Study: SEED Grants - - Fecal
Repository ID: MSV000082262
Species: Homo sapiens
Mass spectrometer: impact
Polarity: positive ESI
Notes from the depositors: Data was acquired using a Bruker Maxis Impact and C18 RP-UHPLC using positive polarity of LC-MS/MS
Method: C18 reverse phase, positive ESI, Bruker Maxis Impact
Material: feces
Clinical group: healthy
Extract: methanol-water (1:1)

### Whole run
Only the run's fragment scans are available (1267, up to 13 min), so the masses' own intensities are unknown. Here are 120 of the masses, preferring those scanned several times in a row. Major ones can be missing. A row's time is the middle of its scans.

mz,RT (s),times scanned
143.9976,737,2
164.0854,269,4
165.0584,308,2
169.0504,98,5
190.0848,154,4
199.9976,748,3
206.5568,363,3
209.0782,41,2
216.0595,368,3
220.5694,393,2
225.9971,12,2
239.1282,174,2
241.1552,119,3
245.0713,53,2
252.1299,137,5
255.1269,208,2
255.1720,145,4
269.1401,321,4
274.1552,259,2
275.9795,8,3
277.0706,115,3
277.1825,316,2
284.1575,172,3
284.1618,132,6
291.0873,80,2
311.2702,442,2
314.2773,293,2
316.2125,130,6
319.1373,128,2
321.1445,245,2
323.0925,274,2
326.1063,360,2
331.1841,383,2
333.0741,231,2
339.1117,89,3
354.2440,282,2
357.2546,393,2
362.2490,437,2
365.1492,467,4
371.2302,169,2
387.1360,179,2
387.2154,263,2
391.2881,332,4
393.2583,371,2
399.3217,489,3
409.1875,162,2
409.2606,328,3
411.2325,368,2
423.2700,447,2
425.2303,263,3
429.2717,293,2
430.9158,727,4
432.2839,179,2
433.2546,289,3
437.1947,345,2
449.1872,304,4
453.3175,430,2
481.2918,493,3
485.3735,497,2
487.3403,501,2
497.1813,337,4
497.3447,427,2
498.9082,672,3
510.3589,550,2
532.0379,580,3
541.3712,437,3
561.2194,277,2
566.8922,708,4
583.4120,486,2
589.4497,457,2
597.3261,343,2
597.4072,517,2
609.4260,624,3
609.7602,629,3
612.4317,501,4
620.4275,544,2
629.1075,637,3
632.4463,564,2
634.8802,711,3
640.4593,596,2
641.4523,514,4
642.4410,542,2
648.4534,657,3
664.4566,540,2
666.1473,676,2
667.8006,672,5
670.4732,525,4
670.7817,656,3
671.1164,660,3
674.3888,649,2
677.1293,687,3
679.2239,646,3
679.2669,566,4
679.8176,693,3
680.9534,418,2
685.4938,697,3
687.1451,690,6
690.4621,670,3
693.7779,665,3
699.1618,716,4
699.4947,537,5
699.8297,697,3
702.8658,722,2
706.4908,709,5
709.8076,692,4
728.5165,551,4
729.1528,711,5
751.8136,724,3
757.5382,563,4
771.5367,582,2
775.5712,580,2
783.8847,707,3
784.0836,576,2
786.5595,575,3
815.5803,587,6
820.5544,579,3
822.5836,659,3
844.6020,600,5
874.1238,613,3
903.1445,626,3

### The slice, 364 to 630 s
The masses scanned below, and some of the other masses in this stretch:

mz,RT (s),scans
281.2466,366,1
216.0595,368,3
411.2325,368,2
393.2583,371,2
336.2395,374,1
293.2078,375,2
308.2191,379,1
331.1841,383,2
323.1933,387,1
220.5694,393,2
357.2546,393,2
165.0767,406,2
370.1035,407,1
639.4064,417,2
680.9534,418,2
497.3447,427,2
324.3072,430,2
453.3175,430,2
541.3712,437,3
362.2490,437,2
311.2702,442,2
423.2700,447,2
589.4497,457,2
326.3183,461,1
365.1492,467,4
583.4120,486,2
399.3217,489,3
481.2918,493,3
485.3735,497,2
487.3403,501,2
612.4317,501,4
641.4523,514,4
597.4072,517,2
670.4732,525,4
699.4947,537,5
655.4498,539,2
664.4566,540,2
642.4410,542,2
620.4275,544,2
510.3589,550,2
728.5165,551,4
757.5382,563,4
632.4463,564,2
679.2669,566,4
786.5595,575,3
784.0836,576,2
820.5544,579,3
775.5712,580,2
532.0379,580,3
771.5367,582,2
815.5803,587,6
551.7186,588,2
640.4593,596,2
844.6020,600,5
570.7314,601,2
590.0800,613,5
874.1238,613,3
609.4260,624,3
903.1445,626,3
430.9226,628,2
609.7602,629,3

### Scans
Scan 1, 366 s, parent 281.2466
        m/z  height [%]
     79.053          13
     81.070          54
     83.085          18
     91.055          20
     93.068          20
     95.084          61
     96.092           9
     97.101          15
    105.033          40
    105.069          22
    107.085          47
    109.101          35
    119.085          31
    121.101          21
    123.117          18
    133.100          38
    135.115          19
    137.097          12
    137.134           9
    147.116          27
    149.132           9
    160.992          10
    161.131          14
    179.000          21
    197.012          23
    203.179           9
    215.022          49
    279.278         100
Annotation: Fragments: 133.100 C10H13+, 107.085 C8H11+, 95.084 C7H11+, 81.070 C6H9+. Composition C18H33O2+; not identified further.

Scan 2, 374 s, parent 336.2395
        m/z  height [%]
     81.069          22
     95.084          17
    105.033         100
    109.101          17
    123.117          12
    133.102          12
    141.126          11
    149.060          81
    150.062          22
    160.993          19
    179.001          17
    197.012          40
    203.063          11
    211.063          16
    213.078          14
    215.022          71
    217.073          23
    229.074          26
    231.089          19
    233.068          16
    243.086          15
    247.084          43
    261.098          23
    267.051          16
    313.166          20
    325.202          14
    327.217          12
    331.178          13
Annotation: Likely calcium adduct ion: CaC15H38NO4+.

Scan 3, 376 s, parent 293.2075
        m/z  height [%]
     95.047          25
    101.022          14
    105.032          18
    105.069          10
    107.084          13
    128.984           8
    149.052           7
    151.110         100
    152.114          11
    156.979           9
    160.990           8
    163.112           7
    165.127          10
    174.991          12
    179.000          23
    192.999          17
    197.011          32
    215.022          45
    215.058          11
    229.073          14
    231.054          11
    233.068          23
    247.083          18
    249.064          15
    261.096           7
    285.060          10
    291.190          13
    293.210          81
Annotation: Tentative composition C16H30NaO3+. A better scan would help confirm this.

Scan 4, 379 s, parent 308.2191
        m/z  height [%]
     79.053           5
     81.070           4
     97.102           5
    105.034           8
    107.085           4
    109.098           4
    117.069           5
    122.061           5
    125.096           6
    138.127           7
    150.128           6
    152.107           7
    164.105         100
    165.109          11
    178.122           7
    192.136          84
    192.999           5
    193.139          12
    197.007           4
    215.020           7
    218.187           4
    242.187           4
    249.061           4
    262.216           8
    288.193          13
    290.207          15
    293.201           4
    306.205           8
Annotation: Neutral losses: H2O to 290.207. Tentative composition C18H30NO3+. A better scan would help confirm this. Some main peaks are unassigned, so the spectrum may be mixed.

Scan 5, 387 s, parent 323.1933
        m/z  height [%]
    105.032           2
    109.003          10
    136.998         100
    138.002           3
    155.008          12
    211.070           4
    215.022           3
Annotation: Tentative formulas, best first: C17H27N2O4+ 0.09.

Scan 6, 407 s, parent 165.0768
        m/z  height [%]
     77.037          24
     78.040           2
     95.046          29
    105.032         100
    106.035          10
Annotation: Tentative formulas, best first: C7H9N4O+ 0.35.

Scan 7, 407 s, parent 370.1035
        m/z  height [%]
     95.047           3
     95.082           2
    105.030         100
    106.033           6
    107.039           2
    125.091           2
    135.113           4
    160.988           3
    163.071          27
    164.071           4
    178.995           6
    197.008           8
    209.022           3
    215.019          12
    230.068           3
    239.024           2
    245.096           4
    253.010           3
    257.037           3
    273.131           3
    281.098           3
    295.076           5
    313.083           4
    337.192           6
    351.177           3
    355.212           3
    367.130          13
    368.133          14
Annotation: Tentative formulas, best first: C16H18F2N3O3S+ 0.84. Top candidate: [M+H]+ of C16H17F2N3O3S. Assuming C16H18F2N3O3S+: fragment formulas: 163.071 C6H12FN2S+, 105.030 C2H5N2O3+.

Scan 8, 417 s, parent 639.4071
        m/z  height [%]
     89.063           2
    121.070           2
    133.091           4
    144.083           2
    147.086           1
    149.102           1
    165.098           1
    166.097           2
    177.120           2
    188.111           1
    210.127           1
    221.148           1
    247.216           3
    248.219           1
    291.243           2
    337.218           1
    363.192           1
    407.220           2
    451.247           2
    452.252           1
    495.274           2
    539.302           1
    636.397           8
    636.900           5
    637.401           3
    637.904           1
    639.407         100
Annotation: Composition C33H60NaO10+; not identified further. This ion alone may not settle the call.

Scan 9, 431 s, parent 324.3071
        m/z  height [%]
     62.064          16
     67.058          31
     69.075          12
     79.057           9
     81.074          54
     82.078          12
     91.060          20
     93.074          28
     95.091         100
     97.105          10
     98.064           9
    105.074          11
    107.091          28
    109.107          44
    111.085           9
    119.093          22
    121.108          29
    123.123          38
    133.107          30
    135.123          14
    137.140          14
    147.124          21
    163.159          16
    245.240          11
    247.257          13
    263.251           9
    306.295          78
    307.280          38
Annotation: Neutral losses: NH3 to 307.280, H2O to 306.295.

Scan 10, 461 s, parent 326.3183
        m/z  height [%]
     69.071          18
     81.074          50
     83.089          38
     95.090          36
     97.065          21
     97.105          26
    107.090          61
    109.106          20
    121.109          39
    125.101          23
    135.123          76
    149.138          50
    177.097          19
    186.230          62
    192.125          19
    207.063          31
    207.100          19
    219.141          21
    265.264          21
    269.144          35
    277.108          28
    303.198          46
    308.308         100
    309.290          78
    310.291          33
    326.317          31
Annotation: Neutral losses: NH3 to 309.290, H2O to 308.308. Small ions: 69.071 C5H9+.

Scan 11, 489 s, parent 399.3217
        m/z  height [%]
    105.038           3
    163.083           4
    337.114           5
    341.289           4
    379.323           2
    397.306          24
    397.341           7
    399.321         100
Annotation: Tentative formulas, best first: C22H43N2O4+ 0.14.

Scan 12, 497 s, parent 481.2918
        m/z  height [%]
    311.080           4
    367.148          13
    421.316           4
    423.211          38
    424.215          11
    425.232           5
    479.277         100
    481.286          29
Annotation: Ion C32H37N2O2+, likely [M+H]+ of C32H36N2O2; structure open.

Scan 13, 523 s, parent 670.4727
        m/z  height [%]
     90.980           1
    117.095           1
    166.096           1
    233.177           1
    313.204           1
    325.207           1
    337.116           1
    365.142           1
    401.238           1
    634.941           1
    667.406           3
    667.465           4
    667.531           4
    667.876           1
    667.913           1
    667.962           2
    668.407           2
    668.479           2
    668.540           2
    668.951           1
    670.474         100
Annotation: Tentative composition C35H70NNaO7P+. This ion alone may not settle the call.

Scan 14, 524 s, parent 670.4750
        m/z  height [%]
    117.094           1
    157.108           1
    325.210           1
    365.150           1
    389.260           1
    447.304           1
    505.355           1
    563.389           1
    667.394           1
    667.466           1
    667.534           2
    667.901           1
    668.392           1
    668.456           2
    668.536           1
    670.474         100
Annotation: Tentative composition C35H70NNaO7P+. This ion alone may not settle the call.

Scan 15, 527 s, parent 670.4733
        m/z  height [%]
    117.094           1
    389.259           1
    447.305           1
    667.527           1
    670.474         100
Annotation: Tentative composition C35H70NNaO7P+. This ion alone may not settle the call.

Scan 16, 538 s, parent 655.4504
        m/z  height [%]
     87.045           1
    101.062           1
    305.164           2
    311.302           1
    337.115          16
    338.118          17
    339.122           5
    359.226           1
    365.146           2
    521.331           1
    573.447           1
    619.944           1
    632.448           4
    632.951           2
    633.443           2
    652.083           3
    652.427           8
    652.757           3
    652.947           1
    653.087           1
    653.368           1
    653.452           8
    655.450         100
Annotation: Small ions: 101.062 C5H9O2+, 87.045 C4H7O2+.

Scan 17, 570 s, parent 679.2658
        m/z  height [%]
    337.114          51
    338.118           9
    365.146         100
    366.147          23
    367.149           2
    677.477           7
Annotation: Tentative formulas, best first: C33H43O15+ 0.13.

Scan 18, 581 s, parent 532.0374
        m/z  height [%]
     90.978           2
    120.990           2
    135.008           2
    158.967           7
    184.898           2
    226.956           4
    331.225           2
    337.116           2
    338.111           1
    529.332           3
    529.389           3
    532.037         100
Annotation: Reads as inorganic or metal-containing ion. A better scan would help confirm this.

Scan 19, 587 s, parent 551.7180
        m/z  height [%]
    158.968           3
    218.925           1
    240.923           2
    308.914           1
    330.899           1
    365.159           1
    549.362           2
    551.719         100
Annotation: Reads as inorganic or metal-containing ion. A better scan would help confirm this.

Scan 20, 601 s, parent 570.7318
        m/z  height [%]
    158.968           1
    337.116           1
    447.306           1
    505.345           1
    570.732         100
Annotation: Reads as inorganic or metal-containing ion. A better scan would help confirm this.

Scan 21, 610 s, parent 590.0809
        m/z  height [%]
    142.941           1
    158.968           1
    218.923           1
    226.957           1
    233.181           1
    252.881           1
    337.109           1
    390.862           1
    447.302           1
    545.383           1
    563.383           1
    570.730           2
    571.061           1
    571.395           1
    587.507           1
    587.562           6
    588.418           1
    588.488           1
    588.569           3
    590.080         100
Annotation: Reads as inorganic or metal-containing ion.

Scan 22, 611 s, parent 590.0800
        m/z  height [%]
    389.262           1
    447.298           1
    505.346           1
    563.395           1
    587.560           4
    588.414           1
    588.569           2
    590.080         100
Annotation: Reads as inorganic or metal-containing ion.

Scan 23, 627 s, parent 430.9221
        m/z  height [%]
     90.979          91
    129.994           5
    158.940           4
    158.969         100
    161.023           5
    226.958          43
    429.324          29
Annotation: Reads as inorganic or metal-containing ion.

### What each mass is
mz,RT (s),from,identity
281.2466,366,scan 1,C18H33O2+
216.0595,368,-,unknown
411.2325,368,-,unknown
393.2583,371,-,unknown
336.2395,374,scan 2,probably a calcium adduct ion
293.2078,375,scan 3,tentatively C16H30NaO3+
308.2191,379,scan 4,tentatively C18H30NO3+ (the spectrum may be mixed)
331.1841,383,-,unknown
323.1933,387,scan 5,unknown
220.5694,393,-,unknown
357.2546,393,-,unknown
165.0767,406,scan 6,unknown
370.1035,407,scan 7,unknown
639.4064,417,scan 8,"probably C33H60NaO10+, in a PEG-type series, so probably a contaminant"
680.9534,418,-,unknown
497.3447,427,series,"likely a PEG-type polymer or detergent, in a series with steps of C2H4O"
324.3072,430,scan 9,unknown
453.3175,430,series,"likely a PEG-type polymer or detergent, in a series with steps of C2H4O"
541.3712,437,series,"likely a PEG-type polymer or detergent, in a series with steps of C2H4O"
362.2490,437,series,"likely a PEG-type polymer or detergent, in a series with steps of C2H4O"
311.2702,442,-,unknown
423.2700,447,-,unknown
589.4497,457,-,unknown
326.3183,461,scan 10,unknown
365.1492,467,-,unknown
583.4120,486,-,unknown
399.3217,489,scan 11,unknown
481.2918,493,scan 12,probably C32H36N2O2 [M+H]+
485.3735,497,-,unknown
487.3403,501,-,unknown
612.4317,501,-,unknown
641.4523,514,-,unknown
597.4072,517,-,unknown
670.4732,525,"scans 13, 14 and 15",tentatively C35H70NNaO7P+
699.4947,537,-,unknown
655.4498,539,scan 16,unknown
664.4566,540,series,"likely a PEG-type polymer or detergent, in a series with steps of C2H4O"
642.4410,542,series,"likely a PEG-type polymer or detergent, in a series with steps of C2H4O"
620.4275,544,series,"likely a PEG-type polymer or detergent, in a series with steps of C2H4O"
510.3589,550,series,"likely a PEG-type polymer or detergent, in a series with steps of C2H4O"
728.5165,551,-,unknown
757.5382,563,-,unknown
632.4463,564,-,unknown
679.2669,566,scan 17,unknown
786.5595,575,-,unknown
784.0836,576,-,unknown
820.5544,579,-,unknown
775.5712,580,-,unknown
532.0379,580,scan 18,probably an inorganic or metal-containing ion
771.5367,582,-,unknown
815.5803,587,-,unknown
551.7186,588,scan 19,probably an inorganic or metal-containing ion
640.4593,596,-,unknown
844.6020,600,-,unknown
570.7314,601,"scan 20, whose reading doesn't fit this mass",unknown
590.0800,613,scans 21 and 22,probably an inorganic or metal-containing ion
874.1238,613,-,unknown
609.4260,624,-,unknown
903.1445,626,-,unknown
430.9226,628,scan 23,probably an inorganic or metal-containing ion
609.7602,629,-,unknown